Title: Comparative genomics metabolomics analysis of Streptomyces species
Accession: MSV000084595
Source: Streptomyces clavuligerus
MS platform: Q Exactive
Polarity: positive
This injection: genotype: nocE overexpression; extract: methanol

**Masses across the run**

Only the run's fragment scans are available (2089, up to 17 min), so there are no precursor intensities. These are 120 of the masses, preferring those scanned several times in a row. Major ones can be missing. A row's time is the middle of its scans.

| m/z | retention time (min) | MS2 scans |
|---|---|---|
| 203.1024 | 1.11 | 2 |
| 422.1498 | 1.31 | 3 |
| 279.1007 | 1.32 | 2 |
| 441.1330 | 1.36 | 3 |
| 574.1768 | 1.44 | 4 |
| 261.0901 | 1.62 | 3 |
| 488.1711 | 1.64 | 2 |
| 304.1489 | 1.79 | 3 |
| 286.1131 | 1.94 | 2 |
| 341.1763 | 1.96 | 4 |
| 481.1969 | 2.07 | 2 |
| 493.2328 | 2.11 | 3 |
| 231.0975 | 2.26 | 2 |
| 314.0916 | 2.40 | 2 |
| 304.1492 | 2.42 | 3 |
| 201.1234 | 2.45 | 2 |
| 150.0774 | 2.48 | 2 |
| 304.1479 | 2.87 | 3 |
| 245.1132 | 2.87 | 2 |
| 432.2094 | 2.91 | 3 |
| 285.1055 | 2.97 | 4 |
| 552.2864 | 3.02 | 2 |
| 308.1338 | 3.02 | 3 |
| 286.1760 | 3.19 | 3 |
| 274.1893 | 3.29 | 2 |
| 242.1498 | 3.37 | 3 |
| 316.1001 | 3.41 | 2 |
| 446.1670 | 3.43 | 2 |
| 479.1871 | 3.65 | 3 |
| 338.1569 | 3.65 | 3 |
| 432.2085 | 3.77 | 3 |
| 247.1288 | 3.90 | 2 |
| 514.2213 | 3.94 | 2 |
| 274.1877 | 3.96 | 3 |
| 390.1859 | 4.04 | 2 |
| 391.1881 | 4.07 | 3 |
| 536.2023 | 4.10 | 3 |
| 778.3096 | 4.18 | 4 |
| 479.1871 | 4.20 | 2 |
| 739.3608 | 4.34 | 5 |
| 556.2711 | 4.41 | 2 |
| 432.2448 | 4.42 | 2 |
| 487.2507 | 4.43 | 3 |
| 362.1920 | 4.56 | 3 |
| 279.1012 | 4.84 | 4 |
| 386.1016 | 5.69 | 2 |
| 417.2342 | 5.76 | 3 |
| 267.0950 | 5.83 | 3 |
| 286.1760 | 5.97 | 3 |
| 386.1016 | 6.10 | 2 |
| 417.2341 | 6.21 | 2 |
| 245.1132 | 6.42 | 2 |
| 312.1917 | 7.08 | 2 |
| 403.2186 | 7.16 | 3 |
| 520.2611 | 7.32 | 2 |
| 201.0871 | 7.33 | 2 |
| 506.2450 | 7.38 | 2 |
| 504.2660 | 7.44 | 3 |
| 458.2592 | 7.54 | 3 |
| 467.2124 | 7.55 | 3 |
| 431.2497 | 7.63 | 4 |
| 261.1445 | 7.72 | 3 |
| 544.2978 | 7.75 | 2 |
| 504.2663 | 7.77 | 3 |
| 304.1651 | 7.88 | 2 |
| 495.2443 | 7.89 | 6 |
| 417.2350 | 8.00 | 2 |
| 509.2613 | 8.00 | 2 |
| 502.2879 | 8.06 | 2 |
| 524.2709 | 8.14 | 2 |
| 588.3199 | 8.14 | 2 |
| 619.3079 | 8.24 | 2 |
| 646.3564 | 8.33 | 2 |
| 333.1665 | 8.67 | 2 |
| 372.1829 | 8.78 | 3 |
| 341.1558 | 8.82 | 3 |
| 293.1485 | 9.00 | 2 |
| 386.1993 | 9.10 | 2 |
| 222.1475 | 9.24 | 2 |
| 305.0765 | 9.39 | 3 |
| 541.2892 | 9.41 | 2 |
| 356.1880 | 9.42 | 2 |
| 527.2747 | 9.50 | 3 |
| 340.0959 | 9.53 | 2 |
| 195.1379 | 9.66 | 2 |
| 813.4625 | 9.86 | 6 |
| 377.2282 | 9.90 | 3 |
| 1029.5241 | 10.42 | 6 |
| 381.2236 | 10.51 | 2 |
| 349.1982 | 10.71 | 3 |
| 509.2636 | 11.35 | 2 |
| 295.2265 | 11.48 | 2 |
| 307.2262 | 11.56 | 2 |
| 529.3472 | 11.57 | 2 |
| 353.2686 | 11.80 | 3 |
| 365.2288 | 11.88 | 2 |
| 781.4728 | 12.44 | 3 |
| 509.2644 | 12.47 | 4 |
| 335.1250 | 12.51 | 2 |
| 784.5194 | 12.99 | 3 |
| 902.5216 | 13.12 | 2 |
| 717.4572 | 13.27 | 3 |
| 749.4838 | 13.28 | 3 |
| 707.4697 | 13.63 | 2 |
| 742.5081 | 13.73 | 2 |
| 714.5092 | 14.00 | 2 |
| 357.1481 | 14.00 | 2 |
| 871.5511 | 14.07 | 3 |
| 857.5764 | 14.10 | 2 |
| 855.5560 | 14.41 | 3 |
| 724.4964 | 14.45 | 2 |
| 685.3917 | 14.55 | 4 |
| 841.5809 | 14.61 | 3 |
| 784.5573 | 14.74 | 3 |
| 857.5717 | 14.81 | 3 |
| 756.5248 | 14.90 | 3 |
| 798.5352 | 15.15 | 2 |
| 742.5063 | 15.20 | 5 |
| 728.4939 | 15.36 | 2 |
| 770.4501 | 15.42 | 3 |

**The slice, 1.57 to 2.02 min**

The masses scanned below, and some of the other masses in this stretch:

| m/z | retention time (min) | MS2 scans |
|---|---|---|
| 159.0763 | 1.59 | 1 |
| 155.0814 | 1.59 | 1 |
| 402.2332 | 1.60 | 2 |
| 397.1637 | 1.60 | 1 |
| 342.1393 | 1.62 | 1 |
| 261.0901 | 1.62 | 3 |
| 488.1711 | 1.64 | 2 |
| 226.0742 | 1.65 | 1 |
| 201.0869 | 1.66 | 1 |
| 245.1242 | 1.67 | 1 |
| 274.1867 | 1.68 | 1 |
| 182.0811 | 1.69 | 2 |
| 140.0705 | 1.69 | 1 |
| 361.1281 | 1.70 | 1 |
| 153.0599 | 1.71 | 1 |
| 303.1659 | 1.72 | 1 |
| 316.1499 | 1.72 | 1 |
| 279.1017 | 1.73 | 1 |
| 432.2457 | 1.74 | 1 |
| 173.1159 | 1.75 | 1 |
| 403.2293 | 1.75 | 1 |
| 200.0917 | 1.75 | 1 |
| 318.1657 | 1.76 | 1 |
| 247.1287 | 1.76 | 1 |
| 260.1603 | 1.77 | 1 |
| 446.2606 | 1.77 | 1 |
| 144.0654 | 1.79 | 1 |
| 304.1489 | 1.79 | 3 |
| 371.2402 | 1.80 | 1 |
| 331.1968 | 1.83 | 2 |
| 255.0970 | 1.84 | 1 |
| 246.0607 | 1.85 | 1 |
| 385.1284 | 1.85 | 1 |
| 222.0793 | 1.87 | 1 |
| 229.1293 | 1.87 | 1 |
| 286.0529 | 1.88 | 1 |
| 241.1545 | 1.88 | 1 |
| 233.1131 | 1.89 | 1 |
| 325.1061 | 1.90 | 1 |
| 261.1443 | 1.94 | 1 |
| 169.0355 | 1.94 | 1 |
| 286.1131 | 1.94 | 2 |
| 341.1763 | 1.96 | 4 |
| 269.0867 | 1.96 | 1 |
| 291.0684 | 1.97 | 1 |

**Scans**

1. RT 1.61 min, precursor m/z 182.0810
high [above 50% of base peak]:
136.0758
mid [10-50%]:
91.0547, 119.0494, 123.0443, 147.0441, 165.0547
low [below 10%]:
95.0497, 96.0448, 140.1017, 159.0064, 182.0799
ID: Ion formula C9H12NO3+; adduct and structure open. Estimated probability 1.00. Likely class: Carboxylic acids and derivatives.
Peaks:
182.0799: C9H12NO3+ (precursor)
165.0547: C9H9O3+ loss of NH3
147.0441: C9H7O2+ loss of H2O + NH3
136.0758: C8H10NO+ loss of CH2O2
123.0443: C7H7O2+ loss of C2H5NO
119.0494: C8H7O+ loss of CH5NO2
95.0497: C6H7O+ loss of C3H5NO2
91.0547: C7H7+ loss of C2H5NO3

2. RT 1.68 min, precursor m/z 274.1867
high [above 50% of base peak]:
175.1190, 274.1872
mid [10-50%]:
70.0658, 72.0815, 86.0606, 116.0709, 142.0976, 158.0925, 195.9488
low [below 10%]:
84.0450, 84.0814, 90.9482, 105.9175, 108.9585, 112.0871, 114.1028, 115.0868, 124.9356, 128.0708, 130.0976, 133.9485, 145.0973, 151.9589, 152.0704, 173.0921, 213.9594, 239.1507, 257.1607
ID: Likely formula C11H23N5O3 ([M+H]+, ion C11H24N5O3+). Estimated probability 0.91. Likely class: Carboxylic acids and derivatives.
Peaks:
274.1872: C11H24N5O3+ (precursor)
257.1607: C11H21N4O3+ loss of NH3
239.1507: C11H19N4O2+ loss of H2O + NH3
175.1190: C6H15N4O2+ loss of C5H9NO
173.0921: C7H13N2O3+
158.0925: C6H12N3O2+
152.0704: C8H10NO2+
145.0973: C6H13N2O2+
142.0976: C6H12N3O+
130.0976: C5H12N3O+
128.0708: C6H10NO2+
116.0709: C5H10NO2+
115.0868: C5H11N2O+
114.1028: C5H12N3+
112.0871: C5H10N3+
86.0606: C4H8NO+
84.0814: C5H10N+
84.0450: C4H6NO+
72.0815: C4H10N+
70.0658: C4H8N+

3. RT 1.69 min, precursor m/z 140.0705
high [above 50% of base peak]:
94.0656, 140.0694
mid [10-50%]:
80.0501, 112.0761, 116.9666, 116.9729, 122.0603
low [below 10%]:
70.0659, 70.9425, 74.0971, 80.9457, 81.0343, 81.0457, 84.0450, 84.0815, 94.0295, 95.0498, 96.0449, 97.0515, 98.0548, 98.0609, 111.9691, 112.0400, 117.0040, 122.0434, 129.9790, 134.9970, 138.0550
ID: Ion formula C7H10NO2+; adduct and structure open. Estimated probability 0.99.
Peaks:
140.0694: C7H10NO2+ (precursor)
122.0603: C7H8NO+ loss of H2O
112.0761: C6H10NO+ loss of CO
98.0609: C5H8NO+ loss of C2H2O
96.0449: C5H6NO+ loss of C2H4O
94.0656: C6H8N+ loss of CH2O2
84.0450: C4H6NO+ loss of C3H4O
80.0501: C5H6N+ loss of C2H4O2
70.0659: C4H8N+ loss of C3H2O2

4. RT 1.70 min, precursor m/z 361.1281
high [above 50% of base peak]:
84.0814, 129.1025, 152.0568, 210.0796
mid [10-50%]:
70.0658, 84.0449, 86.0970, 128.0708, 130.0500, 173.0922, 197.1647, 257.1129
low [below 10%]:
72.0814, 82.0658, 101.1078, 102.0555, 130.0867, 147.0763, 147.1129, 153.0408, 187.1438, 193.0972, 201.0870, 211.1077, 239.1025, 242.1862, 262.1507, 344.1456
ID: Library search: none. No confident formula. By mass alone: 173.0922 C7H13N2O3+, 147.1129 C6H15N2O2+, 147.0763 C5H11N2O3+, 130.0500 C5H8NO3+, 129.1025 C6H13N2O+, 128.0708 C6H10NO2+, 102.0555 C4H8NO2+, 101.1078 C5H13N2+, 86.0970 C5H12N+, 84.0814 C5H10N+, 84.0449 C4H6NO+, 82.0658 C5H8N+, 72.0814 C4H10N+, 70.0658 C4H8N+. Often a marker: 86.0970 (leucine or isoleucine immonium), 84.0814 (lysine or pipecolate immonium), 70.0658 (proline immonium); isomers are possible.

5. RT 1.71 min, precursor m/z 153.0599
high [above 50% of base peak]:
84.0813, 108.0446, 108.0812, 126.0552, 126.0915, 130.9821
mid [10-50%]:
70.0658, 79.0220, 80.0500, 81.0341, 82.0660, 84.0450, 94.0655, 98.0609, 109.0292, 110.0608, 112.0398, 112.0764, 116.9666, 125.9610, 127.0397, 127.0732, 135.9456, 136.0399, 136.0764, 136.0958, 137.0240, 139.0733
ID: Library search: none. No confident formula. By mass alone: 108.0812 C7H10N+, 94.0655 C6H8N+, 80.0500 C5H6N+.

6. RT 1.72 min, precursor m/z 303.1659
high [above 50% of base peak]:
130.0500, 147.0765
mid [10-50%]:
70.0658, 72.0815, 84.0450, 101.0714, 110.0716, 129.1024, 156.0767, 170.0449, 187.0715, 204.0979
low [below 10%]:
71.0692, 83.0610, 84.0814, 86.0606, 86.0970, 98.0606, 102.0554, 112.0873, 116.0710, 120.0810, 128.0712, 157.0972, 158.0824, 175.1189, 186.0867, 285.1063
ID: Likely formula C12H22N4O5 ([M+H]+, ion C12H23N4O5+). Estimated probability 0.95. Likely class: Polypeptides.
Peaks:
204.0979: C7H14N3O4+ loss of C5H9NO
187.0715: C7H11N2O4+
175.1189: C6H15N4O2+
170.0449: C7H8NO4+
157.0972: C7H13N2O2+
156.0767: C6H10N3O2+
147.0765: C5H11N2O3+
130.0500: C5H8NO3+
129.1024: C6H13N2O+
120.0810: C8H10N+
110.0716: C5H8N3+
101.0714: C4H9N2O+
86.0606: C4H8NO+
84.0814: C5H10N+
84.0450: C4H6NO+
72.0815: C4H10N+
70.0658: C4H8N+
Possible structures for C12H22N4O5 [M+H]+ (probability):
Gly-Val-Gln, CC(C)C(NC(=O)CN)C(=O)NC(CCC(N)=O)C(=O)O (41%)
none of these (59%)

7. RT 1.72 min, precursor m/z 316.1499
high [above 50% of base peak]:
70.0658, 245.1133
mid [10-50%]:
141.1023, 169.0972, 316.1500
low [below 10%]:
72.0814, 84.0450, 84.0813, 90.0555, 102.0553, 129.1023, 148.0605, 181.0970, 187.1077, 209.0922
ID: Tentatively Ala-Pro-Glu, CC(N)C(=O)N1CCCC1C(=O)NC(CCC(=O)O)C(=O)O or a related isomer (C13H21N3O6, [M+H]+). Estimated probability 0.67. Likely class: Polypeptides.
Peaks:
316.1500: C13H22N3O6+ (precursor)
245.1133: C10H17N2O5+ loss of C3H5NO
209.0922: C10H13N2O3+
181.0970: C9H13N2O2+
169.0972: C8H13N2O2+
148.0605: C5H10NO4+
141.1023: C7H13N2O+
90.0555: C3H8NO2+
84.0813: C5H10N+
84.0450: C4H6NO+
70.0658: C4H8N+

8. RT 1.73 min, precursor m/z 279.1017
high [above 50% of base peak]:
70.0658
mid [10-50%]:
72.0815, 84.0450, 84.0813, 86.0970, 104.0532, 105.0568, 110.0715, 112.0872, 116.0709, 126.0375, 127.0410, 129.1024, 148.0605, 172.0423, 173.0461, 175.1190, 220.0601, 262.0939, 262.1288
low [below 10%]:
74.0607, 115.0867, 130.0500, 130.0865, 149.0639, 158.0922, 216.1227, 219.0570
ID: Ion formula probably C10H19N2O5S+. This spectrum alone may not be enough to confirm it. Estimated probability 0.55.
Peaks:
216.1227: C10H18NO4+ loss of HNOS
172.0423: C7H10NO2S+
149.0639: C6H13O2S+
148.0605: C5H10NO4+
130.0865: C6H12NO2+
130.0500: C5H8NO3+
129.1024: C6H13N2O+
127.0410: C9H5N+•
126.0375: C6H8NS+
116.0709: C5H10NO2+
115.0867: C5H11N2O+
105.0568: C7H7N+•
104.0532: C4H10NS+
86.0970: C5H12N+
84.0813: C5H10N+
84.0450: C4H6NO+
74.0607: C3H8NO+
72.0815: C4H10N+
70.0658: C4H8N+
Possible structures for C10H18N2O5S [M+H]+ (probability):
Met-Glu, CSCCC(N)C(=O)NC(CCC(=O)O)C(=O)O (23%)
none of these (77%)

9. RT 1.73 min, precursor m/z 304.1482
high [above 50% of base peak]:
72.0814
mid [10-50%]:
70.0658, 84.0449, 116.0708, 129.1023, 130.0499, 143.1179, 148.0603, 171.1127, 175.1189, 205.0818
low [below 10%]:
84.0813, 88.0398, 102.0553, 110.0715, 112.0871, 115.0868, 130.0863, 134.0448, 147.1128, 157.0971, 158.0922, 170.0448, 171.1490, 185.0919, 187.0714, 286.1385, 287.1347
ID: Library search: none. Candidate ion formulas, none certain: C16H22N3OS+, score 0.18. By mass alone: 157.0971 C7H13N2O2+, 143.1179 C7H15N2O+, 129.1023 C6H13N2O+, 116.0708 C5H10NO2+, 102.0553 C4H8NO2+, 84.0813 C5H10N+, 84.0449 C4H6NO+, 72.0814 C4H10N+, 70.0658 C4H8N+.

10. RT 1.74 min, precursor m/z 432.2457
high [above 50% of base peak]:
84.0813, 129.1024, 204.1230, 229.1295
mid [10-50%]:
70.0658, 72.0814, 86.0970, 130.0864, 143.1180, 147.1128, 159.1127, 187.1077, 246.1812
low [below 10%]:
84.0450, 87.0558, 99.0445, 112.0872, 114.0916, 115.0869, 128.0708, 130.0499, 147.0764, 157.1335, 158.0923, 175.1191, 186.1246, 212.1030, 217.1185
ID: Ion formula probably C18H34N5O7+. This spectrum alone may not be enough to confirm it. Estimated probability 0.53.
Peaks:
246.1812: C11H24N3O3+
229.1295: C9H17N4O3+
217.1185: C9H17N2O4+
212.1030: C9H14N3O3+
204.1230: C9H18NO4+
187.1077: C8H15N2O3+
186.1246: C8H16N3O2+
175.1191: C6H15N4O2+
159.1127: C7H15N2O2+
158.0923: C6H12N3O2+
157.1335: C8H17N2O+
147.1128: C6H15N2O2+
147.0764: C5H11N2O3+
143.1180: C7H15N2O+
130.0864: C6H12NO2+
130.0499: C5H8NO3+
129.1024: C6H13N2O+
128.0708: C6H10NO2+
115.0869: C5H11N2O+
114.0916: C6H12NO+
112.0872: C5H10N3+
99.0445: C5H7O2+
87.0558: C3H7N2O+
86.0970: C5H12N+
84.0813: C5H10N+
84.0450: C4H6NO+
72.0814: C4H10N+
70.0658: C4H8N+

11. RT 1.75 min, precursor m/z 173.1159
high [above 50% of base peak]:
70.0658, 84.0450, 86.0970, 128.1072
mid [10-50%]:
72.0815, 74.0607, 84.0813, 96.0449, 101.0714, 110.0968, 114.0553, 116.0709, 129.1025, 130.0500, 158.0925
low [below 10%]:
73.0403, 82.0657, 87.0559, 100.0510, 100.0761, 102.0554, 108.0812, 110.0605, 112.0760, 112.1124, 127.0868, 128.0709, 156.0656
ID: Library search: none. No confident formula. By mass alone: 158.0925 C6H12N3O2+, 129.1025 C6H13N2O+, 128.1072 C7H14NO+, 128.0709 C6H10NO2+, 127.0868 C6H11N2O+, 116.0709 C5H10NO2+, 114.0553 C5H8NO2+, 112.1124 C7H14N+, 112.0760 C6H10NO+, 110.0968 C7H12N+, 108.0812 C7H10N+, 102.0554 C4H8NO2+, 101.0714 C4H9N2O+, 100.0761 C5H10NO+, 100.0510 C3H6N3O+.

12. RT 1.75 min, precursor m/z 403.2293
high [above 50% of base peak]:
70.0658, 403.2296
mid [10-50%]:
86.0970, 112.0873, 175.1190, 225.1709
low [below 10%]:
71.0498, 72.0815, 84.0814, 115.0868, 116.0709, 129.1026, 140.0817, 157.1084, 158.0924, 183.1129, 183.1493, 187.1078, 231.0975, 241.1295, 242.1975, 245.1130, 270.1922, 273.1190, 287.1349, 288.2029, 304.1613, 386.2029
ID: Tentatively aspartylleucylarginine, CC(C)CC(NC(=O)C(N)CC(=O)O)C(=O)NC(CCCN=C(N)N)C(=O)O or a related isomer (C16H30N6O6, [M+H]+). Estimated probability 0.52. Likely class: Polypeptides.
Peaks:
403.2296: C16H31N6O6+ (precursor)
386.2029: C16H28N5O6+ loss of NH3
304.1613: C11H22N5O5+ loss of C5H9NO
288.2029: C12H26N5O3+
287.1349: C11H19N4O5+
273.1190: C10H17N4O5+
270.1922: C12H24N5O2+
245.1130: C10H17N2O5+
242.1975: C11H24N5O+
241.1295: C10H17N4O3+
231.0975: C9H15N2O5+
225.1709: C11H21N4O+
187.1078: C8H15N2O3+
183.1493: C10H19N2O+
183.1129: C9H15N2O2+
175.1190: C6H15N4O2+
158.0924: C6H12N3O2+
157.1084: C6H13N4O+
140.0817: C6H10N3O+
129.1026: C6H13N2O+
116.0709: C5H10NO2+
115.0868: C5H11N2O+
112.0873: C5H10N3+
86.0970: C5H12N+
84.0814: C5H10N+
72.0815: C4H10N+
71.0498: C4H7O+
70.0658: C4H8N+
Possible structures for C16H30N6O6 [M+H]+ (probability):
aspartylleucylarginine, CC(C)CC(NC(=O)C(N)CC(=O)O)C(=O)NC(CCCN=C(N)N)C(=O)O (29%)
Asp-Ile-Arg, CCC(C)C(NC(=O)C(N)CC(=O)O)C(=O)NC(CCCN=C(N)N)C(=O)O (10%)
none of these (61%)

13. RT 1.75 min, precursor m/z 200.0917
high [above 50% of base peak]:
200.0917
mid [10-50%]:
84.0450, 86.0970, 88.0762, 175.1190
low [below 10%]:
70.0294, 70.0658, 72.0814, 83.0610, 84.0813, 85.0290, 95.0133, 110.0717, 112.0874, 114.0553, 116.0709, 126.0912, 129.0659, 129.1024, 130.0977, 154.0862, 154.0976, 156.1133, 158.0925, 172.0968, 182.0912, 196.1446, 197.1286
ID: Ion formula C9H14NO4+; adduct and structure open. Estimated probability 0.99.
Peaks:
200.0917: C9H14NO4+ (precursor)
172.0968: C8H14NO3+ loss of CO
154.0862: C8H12NO2+ loss of CH2O2
116.0709: C5H10NO2+ loss of C4H4O2
114.0553: C5H8NO2+ loss of C4H6O2
88.0762: C4H10NO+
86.0970: C5H12N+
85.0290: C4H5O2+
84.0813: C5H10N+
84.0450: C4H6NO+
72.0814: C4H10N+
70.0658: C4H8N+
70.0294: C3H4NO+

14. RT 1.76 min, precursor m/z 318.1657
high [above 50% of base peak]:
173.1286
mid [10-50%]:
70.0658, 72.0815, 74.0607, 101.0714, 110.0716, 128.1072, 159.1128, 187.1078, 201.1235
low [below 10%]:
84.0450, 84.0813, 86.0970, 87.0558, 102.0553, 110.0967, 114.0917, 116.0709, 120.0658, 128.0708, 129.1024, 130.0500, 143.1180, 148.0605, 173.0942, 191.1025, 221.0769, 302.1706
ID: Likely formula C13H23N3O6 ([M+H]+, ion C13H24N3O6+). Estimated probability 0.90.
Peaks:
201.1235: C9H17N2O3+
187.1078: C8H15N2O3+
173.1286: C8H17N2O2+
159.1128: C7H15N2O2+
143.1180: C7H15N2O+
129.1024: C6H13N2O+
128.1072: C7H14NO+
116.0709: C5H10NO2+
110.0716: C5H8N3+
102.0553: C4H8NO2+
101.0714: C4H9N2O+
86.0970: C5H12N+
84.0813: C5H10N+
84.0450: C4H6NO+
74.0607: C3H8NO+
72.0815: C4H10N+
70.0658: C4H8N+

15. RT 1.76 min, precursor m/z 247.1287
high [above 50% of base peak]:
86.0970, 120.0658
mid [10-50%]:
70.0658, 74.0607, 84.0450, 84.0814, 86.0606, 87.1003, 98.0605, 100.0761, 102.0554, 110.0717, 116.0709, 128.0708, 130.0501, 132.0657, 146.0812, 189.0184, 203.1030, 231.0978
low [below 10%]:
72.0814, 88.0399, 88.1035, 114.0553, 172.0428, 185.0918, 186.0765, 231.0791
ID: Likely formula C10H18N2O5 ([M+H]+, ion C10H19N2O5+). Estimated probability 0.93. Likely class: Carboxylic acids and derivatives.
Peaks:
231.0978: C9H15N2O5+ loss of CH4
203.1030: C8H15N2O4+ loss of C2H4O
186.0765: C8H12NO4+ loss of C2H7NO
185.0918: C8H13N2O3+ loss of C2H6O2
146.0812: C6H12NO3+
132.0657: C5H10NO3+
130.0501: C5H8NO3+
128.0708: C6H10NO2+
120.0658: C4H10NO3+
116.0709: C5H10NO2+
114.0553: C5H8NO2+
102.0554: C4H8NO2+
100.0761: C5H10NO+
98.0605: C5H8NO+
88.0399: C3H6NO2+
86.0970: C5H12N+
86.0606: C4H8NO+
84.0814: C5H10N+
84.0450: C4H6NO+
74.0607: C3H8NO+
72.0814: C4H10N+
70.0658: C4H8N+

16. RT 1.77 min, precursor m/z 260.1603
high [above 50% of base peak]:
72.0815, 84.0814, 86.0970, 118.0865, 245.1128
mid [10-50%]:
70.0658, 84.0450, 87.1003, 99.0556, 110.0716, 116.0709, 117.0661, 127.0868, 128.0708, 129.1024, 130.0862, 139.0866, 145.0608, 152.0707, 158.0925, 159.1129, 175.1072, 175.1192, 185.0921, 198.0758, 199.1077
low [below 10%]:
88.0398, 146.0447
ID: Ion formula probably C11H22N3O4+. Estimated probability 0.69. Likely class: Carboxylic acids and derivatives.
Peaks:
199.1077: C9H15N2O3+ loss of C2H7NO
185.0921: C8H13N2O3+ loss of C3H9NO
175.1072: C7H15N2O3+ loss of C4H7NO
159.1129: C7H15N2O2+
158.0925: C6H12N3O2+
152.0707: C8H10NO2+
146.0447: C5H8NO4+
145.0608: C5H9N2O3+
139.0866: C7H11N2O+
130.0862: C6H12NO2+
129.1024: C6H13N2O+
128.0708: C6H10NO2+
127.0868: C6H11N2O+
118.0865: C5H12NO2+
117.0661: C4H9N2O2+
116.0709: C5H10NO2+
110.0716: C5H8N3+
99.0556: C4H7N2O+
88.0398: C3H6NO2+
86.0970: C5H12N+
84.0814: C5H10N+
84.0450: C4H6NO+
72.0815: C4H10N+
70.0658: C4H8N+

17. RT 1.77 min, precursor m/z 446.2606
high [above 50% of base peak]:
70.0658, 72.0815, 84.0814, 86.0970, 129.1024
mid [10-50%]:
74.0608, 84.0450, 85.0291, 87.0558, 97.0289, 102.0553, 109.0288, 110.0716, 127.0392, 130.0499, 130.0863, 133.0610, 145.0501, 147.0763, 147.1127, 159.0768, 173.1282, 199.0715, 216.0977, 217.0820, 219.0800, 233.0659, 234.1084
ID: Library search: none. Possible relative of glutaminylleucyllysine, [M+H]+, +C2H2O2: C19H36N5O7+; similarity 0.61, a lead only. Candidate ion formulas, none certain: C19H36N5O7+, score 0.20. By mass alone: 159.0768 C6H11N2O3+, 147.1127 C6H15N2O2+, 147.0763 C5H11N2O3+, 145.0501 C6H9O4+, 130.0863 C6H12NO2+, 130.0499 C5H8NO3+, 129.1024 C6H13N2O+, 127.0392 C6H7O3+, 110.0716 C5H8N3+, 109.0288 C6H5O2+, 102.0553 C4H8NO2+, 97.0289 C5H5O2+, 87.0558 C3H7N2O+, 86.0970 C5H12N+, 85.0291 C4H5O2+, 84.0814 C5H10N+, 84.0450 C4H6NO+, 72.0815 C4H10N+, 70.0658 C4H8N+. Often a marker: 110.0716 (histidine immonium), 86.0970 (leucine or isoleucine immonium), 84.0814 (lysine or pipecolate immonium); isomers are possible.

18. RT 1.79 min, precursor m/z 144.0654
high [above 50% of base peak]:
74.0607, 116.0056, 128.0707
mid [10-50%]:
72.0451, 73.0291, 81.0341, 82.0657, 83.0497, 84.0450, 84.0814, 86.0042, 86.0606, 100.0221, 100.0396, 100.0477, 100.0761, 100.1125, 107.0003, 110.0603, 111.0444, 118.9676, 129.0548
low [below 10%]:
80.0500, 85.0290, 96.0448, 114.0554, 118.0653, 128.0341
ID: Ion formula C6H10NO3+; adduct and structure open. Estimated probability 0.93.
Peaks:
128.0341: C5H6NO3+ loss of CH4
114.0554: C5H8NO2+ loss of CH2O
100.0761: C5H10NO+ loss of CO2
100.0396: C4H6NO2+ loss of C2H4O
96.0448: C5H6NO+ loss of CH4O2
86.0606: C4H8NO+ loss of C2H2O2
85.0290: C4H5O2+ loss of C2H5NO
84.0450: C4H6NO+ loss of C2H4O2
83.0497: C5H7O+ loss of CH3NO2
82.0657: C5H8N+ loss of CH2O3
81.0341: C5H5O+ loss of CH5NO2
80.0500: C5H6N+ loss of CH2O2 + H2O
74.0607: C3H8NO+ loss of C3H2O2
73.0291: C3H5O2+ loss of C3H5NO
72.0451: C3H6NO+ loss of C3H4O2

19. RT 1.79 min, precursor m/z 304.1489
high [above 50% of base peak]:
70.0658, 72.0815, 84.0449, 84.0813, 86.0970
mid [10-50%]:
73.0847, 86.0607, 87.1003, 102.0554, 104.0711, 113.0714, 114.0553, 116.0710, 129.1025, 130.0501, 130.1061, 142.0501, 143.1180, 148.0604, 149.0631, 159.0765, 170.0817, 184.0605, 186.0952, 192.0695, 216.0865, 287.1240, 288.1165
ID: Ion formula probably C12H22N3O6+. This scan alone may not settle the call. Estimated probability 0.65.
Peaks:
287.1240: C12H19N2O6+ loss of NH3
216.0865: C9H14NO5+ loss of C3H8N2O
184.0605: C8H10NO4+
170.0817: C8H12NO3+
159.0765: C6H11N2O3+
148.0604: C5H10NO4+
143.1180: C7H15N2O+
142.0501: C6H8NO3+
130.0501: C5H8NO3+
129.1025: C6H13N2O+
116.0710: C5H10NO2+
114.0553: C5H8NO2+
113.0714: C5H9N2O+
104.0711: C4H10NO2+
102.0554: C4H8NO2+
86.0970: C5H12N+
86.0607: C4H8NO+
84.0813: C5H10N+
84.0449: C4H6NO+
72.0815: C4H10N+
70.0658: C4H8N+

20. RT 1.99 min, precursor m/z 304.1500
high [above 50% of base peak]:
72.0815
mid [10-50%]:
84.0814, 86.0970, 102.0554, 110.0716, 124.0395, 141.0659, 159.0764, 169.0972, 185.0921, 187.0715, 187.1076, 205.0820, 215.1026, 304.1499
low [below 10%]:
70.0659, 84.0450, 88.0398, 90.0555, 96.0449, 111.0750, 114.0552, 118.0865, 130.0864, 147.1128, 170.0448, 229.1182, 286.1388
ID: Likely formula C12H21N3O6 ([M+H]+, ion C12H22N3O6+). Estimated probability 0.96. Likely class: Polypeptides.
Peaks:
304.1499: C12H22N3O6+ (precursor)
229.1182: C10H17N2O4+ loss of C2H5NO2
215.1026: C9H15N2O4+ loss of C3H7NO2
205.0820: C7H13N2O5+ loss of C5H9NO
187.1076: C8H15N2O3+
187.0715: C7H11N2O4+
185.0921: C8H13N2O3+
170.0448: C7H8NO4+
169.0972: C8H13N2O2+
159.0764: C6H11N2O3+
147.1128: C6H15N2O2+
141.0659: C6H9N2O2+
130.0864: C6H12NO2+
124.0395: C6H6NO2+
118.0865: C5H12NO2+
114.0552: C5H8NO2+
110.0716: C5H8N3+
102.0554: C4H8NO2+
96.0449: C5H6NO+
90.0555: C3H8NO2+
88.0398: C3H6NO2+
86.0970: C5H12N+
84.0814: C5H10N+
84.0450: C4H6NO+
72.0815: C4H10N+
70.0659: C4H8N+

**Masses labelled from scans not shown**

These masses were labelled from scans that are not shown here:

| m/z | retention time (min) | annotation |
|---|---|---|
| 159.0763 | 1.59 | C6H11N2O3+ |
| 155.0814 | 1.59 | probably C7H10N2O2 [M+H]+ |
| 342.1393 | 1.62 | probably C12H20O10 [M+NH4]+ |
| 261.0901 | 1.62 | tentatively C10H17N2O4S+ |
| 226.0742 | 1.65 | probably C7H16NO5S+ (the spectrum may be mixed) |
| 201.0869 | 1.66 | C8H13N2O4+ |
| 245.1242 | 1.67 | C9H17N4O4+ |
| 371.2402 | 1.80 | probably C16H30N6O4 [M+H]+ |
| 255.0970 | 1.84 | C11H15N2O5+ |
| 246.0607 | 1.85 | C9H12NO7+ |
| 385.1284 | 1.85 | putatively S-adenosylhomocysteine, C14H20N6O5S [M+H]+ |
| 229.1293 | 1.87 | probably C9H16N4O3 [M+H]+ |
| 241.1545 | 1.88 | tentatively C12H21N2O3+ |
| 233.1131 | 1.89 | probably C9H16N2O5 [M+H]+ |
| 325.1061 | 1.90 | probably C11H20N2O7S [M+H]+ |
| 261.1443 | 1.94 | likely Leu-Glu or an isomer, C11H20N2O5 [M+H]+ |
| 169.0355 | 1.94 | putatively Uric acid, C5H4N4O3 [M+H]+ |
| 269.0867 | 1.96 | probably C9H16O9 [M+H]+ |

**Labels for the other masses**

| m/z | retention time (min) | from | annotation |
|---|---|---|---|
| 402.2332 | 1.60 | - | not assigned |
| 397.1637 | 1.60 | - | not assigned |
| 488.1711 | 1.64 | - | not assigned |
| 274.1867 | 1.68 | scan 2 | probably C11H23N5O3 [M+H]+ |
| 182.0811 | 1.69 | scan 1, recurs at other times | C9H12NO3+ (perhaps background, or a peak's tail) |
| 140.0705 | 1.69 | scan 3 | C7H10NO2+ |
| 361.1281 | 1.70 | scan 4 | not assigned |
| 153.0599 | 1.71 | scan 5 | not assigned |
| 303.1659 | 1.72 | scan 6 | probably C12H22N4O5 [M+H]+ |
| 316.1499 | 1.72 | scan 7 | tentatively Ala-Pro-Glu or an isomer, C13H21N3O6 [M+H]+ |
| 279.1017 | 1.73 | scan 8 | tentatively C10H19N2O5S+ |
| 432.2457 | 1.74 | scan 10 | tentatively C18H34N5O7+ |
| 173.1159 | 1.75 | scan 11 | not assigned |
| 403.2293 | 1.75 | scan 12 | tentatively aspartylleucylarginine or an isomer, C16H30N6O6 [M+H]+ |
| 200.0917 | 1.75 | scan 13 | C9H14NO4+ |
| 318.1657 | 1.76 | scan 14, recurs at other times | probably C13H23N3O6 [M+H]+ (perhaps background, or a peak's tail) |
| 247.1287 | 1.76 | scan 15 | probably C10H18N2O5 [M+H]+ |
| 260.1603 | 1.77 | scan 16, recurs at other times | tentatively C11H22N3O4+ (perhaps background, or a peak's tail) |
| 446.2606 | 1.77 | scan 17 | not assigned |
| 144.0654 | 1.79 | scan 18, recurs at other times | C6H10NO3+ (perhaps background, or a peak's tail) |
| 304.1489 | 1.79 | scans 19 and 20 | probably C12H21N3O6 [M+H]+ |
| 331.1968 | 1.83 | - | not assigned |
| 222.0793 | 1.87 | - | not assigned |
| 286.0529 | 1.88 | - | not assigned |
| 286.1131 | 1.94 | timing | probably [M+NH4]+ of the molecule that gives 269.0867 (C9H16O9) |
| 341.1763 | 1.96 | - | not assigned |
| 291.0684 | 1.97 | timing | probably [M+Na]+ of the molecule that gives 269.0867 (C9H16O9) |

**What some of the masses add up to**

- At 1.96 min, 3 masses probably come from one molecule, C9H16O9: 269.0867 [M+H]+, 291.0684 [M+Na]+ and 286.1131 [M+NH4]+.